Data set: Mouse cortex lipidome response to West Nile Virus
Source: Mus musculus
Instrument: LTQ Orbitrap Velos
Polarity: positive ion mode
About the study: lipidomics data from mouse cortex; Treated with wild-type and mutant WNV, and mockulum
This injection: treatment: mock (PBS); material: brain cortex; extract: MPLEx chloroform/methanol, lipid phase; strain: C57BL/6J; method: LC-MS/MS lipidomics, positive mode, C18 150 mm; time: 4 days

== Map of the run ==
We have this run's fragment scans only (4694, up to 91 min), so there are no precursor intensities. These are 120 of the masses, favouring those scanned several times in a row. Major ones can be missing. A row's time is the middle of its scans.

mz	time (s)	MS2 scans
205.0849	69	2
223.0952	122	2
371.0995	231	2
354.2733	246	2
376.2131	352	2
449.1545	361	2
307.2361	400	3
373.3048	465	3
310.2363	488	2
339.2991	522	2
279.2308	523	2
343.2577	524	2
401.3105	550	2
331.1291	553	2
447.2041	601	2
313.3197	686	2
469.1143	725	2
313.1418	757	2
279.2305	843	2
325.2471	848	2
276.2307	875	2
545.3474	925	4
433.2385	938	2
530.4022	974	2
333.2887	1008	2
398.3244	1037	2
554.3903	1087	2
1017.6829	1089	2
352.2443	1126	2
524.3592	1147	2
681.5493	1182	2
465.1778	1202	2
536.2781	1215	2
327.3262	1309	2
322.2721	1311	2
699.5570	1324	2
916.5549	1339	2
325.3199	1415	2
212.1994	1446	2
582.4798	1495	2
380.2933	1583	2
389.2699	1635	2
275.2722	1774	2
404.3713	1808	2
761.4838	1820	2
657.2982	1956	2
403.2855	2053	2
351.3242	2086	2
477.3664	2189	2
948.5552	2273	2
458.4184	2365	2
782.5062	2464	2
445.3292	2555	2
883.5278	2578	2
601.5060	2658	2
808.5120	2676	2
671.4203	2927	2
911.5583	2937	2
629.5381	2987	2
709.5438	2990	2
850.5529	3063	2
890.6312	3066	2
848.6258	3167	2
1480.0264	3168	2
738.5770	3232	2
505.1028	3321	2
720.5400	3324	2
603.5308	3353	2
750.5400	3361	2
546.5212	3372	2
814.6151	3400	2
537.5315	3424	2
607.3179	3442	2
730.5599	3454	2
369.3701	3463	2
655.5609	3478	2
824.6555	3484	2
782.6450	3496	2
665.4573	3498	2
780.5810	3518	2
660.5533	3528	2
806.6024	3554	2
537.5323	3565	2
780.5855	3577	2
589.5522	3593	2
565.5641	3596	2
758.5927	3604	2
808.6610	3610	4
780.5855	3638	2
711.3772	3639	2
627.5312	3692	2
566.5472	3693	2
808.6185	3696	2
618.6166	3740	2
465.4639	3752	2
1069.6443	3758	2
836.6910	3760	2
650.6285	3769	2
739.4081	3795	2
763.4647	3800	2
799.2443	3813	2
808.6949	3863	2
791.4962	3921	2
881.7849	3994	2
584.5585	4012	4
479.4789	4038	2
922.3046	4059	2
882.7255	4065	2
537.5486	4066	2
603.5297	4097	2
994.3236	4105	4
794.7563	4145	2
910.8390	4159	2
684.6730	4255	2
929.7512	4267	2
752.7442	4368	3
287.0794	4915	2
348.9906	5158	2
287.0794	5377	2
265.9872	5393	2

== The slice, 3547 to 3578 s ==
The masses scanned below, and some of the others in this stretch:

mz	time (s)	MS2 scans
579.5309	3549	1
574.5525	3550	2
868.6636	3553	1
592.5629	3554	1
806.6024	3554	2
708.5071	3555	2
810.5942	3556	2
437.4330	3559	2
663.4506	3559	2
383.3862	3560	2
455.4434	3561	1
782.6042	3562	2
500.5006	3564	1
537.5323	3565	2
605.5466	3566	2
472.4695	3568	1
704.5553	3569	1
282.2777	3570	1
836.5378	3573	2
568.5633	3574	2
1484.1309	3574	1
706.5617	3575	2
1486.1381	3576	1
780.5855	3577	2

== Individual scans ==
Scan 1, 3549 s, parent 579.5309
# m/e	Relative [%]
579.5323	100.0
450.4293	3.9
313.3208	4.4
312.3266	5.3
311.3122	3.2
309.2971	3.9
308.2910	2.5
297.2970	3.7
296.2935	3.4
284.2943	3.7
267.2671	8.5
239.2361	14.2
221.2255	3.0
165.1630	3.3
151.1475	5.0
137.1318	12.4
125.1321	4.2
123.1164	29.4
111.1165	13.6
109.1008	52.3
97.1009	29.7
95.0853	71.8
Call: Tentative composition C37H71O4+.
Fragment ions: 579.5323: precursor; 267.2671: C18H35O+; 239.2361: C16H31O+; 221.2255: C16H29+; 165.1630: C12H21+; 151.1475: C11H19+; 137.1318: C10H17+; 125.1321: C9H17+; 123.1164: C9H15+; 111.1165: C8H15+; 109.1008: C8H13+; 97.1009: C7H13+; 95.0853: C7H11+

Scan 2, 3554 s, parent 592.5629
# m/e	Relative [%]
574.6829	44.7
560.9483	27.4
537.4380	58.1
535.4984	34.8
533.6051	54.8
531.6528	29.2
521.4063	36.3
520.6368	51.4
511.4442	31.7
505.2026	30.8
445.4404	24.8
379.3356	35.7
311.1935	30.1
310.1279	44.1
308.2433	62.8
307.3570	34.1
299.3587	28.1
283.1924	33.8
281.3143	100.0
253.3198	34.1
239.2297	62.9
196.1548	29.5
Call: The ion is C38H74NO3+. This scan alone may not settle the call. Some main peaks are unassigned, so the spectrum may be mixed.

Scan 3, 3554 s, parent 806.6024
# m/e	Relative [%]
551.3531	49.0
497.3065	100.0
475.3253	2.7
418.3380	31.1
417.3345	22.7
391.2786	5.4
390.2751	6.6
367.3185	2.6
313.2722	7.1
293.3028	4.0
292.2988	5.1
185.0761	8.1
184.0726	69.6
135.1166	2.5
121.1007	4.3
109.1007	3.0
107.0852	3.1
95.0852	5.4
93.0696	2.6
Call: Precursor ion composition C47H85NO7P+; no structure assigned.
Fragment ions: 417.3345: C27H45O3+; 390.2751: C20H41NO4P+; 313.2722: C19H37O3+; 292.2988: C20H38N+; 184.0726: C5H15NO4P+; 121.1007: C9H13+; 95.0852: C7H11+

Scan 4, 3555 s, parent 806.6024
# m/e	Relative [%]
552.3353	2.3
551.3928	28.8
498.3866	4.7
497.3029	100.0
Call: Tentative composition C47H85NO7P+.
Fragment ions: 497.3029: C27H46O6P+

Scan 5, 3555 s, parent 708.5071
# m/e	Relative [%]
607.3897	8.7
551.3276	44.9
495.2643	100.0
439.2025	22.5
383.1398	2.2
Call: Candidate ion formulas, none certain: C44H71NO4P+, score 0.10. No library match.

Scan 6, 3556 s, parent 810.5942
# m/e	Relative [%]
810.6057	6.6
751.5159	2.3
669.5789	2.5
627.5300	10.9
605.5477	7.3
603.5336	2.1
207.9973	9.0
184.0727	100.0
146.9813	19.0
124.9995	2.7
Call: The ion is C44H86NNaO8P+. Class: Glycerophospholipids.
Fragment ions: 810.6057: precursor; 207.9973: C3H8NNaO6P+; 146.9813: C2H5NaO4P+

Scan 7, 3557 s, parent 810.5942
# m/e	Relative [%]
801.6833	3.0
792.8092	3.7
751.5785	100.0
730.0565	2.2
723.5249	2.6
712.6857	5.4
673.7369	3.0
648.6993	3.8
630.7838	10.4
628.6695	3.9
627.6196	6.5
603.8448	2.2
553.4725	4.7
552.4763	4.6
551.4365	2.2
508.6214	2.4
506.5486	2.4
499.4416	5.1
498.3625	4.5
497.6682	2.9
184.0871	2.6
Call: Tentative composition C46H85NO8P+. This scan alone may not settle the call.

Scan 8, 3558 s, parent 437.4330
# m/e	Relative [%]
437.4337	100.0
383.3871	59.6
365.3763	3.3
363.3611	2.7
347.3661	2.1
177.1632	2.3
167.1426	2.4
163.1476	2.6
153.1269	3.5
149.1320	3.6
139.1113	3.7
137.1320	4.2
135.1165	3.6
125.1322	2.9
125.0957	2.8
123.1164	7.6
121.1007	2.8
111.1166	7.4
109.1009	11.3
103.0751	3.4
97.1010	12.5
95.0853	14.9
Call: Tentative composition C29H57O2+. This ion alone may not settle the call.
Fragment ions: 437.4337: precursor; 383.3871: C25H51O2+ loss of C4H6; 365.3763: C25H49O+ loss of C4H8O; 363.3611: C25H47O+ loss of C4H10O; 167.1426: C11H19O+; 163.1476: C12H19+; 153.1269: C10H17O+; 149.1320: C11H17+; 139.1113: C9H15O+; 137.1320: C10H17+; 135.1165: C10H15+; 125.1322: C9H17+; 125.0957: C8H13O+; 123.1164: C9H15+; 121.1007: C9H13+; 111.1166: C8H15+; 109.1009: C8H13+; 103.0751: C5H11O2+; 97.1010: C7H13+; 95.0853: C7H11+

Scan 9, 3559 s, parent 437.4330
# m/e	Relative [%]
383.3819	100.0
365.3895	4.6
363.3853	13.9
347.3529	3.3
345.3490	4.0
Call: Tentative composition C29H57O2+. This ion alone may not settle the call. Some main peaks are unassigned, so the spectrum may be mixed.

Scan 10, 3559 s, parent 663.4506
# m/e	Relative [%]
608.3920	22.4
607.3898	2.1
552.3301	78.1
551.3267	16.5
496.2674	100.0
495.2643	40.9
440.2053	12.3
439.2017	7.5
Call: [M+H]+ of C42H63O4P, probably Tris(2,4-di-tert-butylphenyl)phosphate, CC(C)(C)c1ccc(OP(=O)(Oc2ccc(C(C)(C)C)cc2C(C)(C)C)Oc2ccc(C(C)(C)C)cc2C(C)(C)C)c(C(C)(C)C)c1. Some main peaks are unassigned, so the spectrum may be mixed.

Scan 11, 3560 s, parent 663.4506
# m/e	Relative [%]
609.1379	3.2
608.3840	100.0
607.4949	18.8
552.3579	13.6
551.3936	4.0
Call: The ion is C42H64O4P+. This scan alone may not settle the call. Some main peaks are unassigned, so the spectrum may be mixed.

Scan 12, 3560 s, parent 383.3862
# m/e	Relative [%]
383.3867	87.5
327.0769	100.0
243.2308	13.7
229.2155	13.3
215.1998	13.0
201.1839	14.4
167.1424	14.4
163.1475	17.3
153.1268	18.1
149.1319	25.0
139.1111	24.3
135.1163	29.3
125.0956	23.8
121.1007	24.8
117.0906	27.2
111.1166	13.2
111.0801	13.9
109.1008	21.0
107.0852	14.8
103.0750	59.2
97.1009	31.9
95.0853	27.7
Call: Likely formula C25H50O2 ([M+H]+, ion C25H51O2+). Class: Fatty Acyls.
Ranked candidates for C25H50O2 [M+H]+: Methyl tetracosanoate, CCCCCCCCCCCCCCCCCCCCCCCC(=O)OC, p=0.38; none of these, p=0.62
Fragment ions: 383.3867: precursor; 243.2308: C15H31O2+ loss of C10H20; 229.2155: C14H29O2+ loss of C11H22; 215.1998: C13H27O2+ loss of C12H24; 201.1839: C12H25O2+ loss of C13H26; 167.1424: C11H19O+; 163.1475: C12H19+; 153.1268: C10H17O+; 149.1319: C11H17+; 139.1111: C9H15O+; 135.1163: C10H15+; 125.0956: C8H13O+; 121.1007: C9H13+; 117.0906: C6H13O2+; 111.1166: C8H15+; 111.0801: C7H11O+; 109.1008: C8H13+; 107.0852: C8H11+; 103.0750: C5H11O2+; 97.1009: C7H13+; 95.0853: C7H11+

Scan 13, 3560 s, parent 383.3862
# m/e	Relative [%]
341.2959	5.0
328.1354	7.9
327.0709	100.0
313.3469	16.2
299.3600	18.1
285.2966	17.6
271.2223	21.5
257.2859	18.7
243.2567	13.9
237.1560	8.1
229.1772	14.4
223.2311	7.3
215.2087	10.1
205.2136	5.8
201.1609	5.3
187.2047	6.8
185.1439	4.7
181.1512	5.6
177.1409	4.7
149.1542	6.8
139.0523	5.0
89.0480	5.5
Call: Tentative composition C25H51O2+. Some main peaks are unassigned, so the spectrum may be mixed.

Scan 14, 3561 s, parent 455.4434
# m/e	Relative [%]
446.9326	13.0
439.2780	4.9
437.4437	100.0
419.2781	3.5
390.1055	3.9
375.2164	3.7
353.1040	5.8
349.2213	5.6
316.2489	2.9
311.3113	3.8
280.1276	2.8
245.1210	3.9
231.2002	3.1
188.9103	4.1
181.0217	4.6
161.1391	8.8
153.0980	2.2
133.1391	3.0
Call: Tentative composition C29H59O3+. This scan alone may not settle the call.

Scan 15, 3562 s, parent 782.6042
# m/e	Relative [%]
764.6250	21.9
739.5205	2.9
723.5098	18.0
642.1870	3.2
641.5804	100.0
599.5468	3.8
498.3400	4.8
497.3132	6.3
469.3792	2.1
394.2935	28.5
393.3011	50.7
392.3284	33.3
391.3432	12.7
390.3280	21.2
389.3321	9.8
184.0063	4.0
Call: Tentative composition C45H85NO7P+. This scan alone may not settle the call.
Fragment ions: 394.2935: C23H40NO4+; 393.3011: C27H39NO+•; 391.3432: C25H45NO2+•

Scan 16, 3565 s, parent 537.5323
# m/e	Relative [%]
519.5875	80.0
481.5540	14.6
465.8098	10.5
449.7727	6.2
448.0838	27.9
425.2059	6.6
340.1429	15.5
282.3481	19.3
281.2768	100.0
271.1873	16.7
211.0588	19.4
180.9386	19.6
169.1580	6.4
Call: The ion is C34H69N2O2+. This scan alone may not settle the call.

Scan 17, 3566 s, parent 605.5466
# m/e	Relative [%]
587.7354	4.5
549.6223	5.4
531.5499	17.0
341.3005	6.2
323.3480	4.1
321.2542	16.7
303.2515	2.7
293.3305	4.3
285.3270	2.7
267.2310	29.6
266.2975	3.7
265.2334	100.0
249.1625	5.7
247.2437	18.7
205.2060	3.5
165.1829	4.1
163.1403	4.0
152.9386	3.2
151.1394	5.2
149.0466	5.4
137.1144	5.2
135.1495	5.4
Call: Tentative composition C39H73O4+.

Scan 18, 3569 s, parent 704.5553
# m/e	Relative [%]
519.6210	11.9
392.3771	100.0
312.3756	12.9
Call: Tentative composition C39H79NO7P+. This scan alone may not settle the call.

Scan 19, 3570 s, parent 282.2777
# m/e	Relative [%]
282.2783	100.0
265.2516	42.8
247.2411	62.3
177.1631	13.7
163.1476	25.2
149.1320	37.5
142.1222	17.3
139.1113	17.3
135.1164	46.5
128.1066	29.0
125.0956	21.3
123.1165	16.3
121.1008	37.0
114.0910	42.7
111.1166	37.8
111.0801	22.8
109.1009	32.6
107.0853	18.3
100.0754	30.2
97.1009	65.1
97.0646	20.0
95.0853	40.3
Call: Tentatively the lipid FA 18:1 amide (C18H35NO, [M+H]+).
Fragment ions: 282.2783: precursor; 265.2516: C18H33O+ loss of NH3; 247.2411: C18H31+ loss of H2O + NH3; 149.1320: C11H17+; 142.1222: C8H16NO+ loss of C10H20; 139.1113: C9H15O+ loss of C9H21N; 135.1164: C10H15+; 128.1066: C7H14NO+ loss of C11H22; 125.0956: C8H13O+ loss of C10H23N; 123.1165: C9H15+ loss of C9H21NO; 121.1008: C9H13+; 114.0910: C6H12NO+ loss of C12H24; 111.1166: C8H15+ loss of C10H21NO; 111.0801: C7H11O+ loss of C11H25N; 109.1009: C8H13+ loss of C10H23NO; 107.0853: C8H11+; 100.0754: C5H10NO+ loss of C13H26; 97.1009: C7H13+ loss of C11H23NO; 97.0646: C6H9O+ loss of C12H27N; 95.0853: C7H11+ loss of C11H25NO

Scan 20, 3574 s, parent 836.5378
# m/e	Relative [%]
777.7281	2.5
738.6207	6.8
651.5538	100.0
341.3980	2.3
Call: The ion is C46H79NO10P+. Class: Glycerophospholipids. This scan alone may not settle the call.
Fragment ions: 651.5538: C40H75O6+ loss of C6H4NO4P

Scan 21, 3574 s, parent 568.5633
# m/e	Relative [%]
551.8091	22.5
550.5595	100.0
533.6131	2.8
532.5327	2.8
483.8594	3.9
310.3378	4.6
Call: The ion is C36H74NO3+.

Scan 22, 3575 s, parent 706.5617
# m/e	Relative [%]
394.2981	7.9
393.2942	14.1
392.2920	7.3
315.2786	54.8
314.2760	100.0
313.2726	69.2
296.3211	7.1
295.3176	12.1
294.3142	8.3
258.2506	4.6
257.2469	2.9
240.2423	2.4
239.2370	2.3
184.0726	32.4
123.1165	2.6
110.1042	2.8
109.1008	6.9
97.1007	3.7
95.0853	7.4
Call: Tentative composition C39H79NO7P+. The selected precursor is its M+2 isotope peak.

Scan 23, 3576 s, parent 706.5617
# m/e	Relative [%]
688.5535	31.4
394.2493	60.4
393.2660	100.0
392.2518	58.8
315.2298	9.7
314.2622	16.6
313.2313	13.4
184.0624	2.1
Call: Tentative composition C39H79NO7P+. The selected precursor is its M+2 isotope peak.

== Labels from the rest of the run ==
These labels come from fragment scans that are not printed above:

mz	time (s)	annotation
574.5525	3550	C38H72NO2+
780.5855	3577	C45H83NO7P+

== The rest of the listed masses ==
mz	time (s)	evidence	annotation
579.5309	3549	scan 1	tentatively C37H71O4+
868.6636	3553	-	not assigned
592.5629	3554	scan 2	probably C38H74NO3+ (the spectrum may be mixed)
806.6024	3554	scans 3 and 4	C47H85NO7P+
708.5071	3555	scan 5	not assigned
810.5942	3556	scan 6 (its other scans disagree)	C44H86NNaO8P+
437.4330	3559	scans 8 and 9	tentatively C29H57O2+
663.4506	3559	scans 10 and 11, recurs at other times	likely Tris(2,4-di-tert-butylphenyl)phosphate, C42H63O4P [M+H]+ (the spectrum may be mixed), usually a lab contaminant (perhaps background, or a peak's tail)
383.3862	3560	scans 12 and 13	probably C25H50O2 [M+H]+
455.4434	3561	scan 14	tentatively C29H59O3+
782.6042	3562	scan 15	tentatively C45H85NO7P+
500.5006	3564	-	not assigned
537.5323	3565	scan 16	probably C34H69N2O2+
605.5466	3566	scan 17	tentatively C39H73O4+
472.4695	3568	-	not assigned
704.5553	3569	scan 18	tentatively C39H79NO7P+
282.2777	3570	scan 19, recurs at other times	tentatively FA 18:1 amide, C18H35NO [M+H]+, usually a lab contaminant (perhaps background, or a peak's tail)
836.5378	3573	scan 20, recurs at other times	probably C46H79NO10P+ (perhaps background, or a peak's tail)
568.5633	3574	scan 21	probably C36H74NO3+
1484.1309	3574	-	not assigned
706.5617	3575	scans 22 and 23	perhaps an isotope peak of C39H79NO7P+
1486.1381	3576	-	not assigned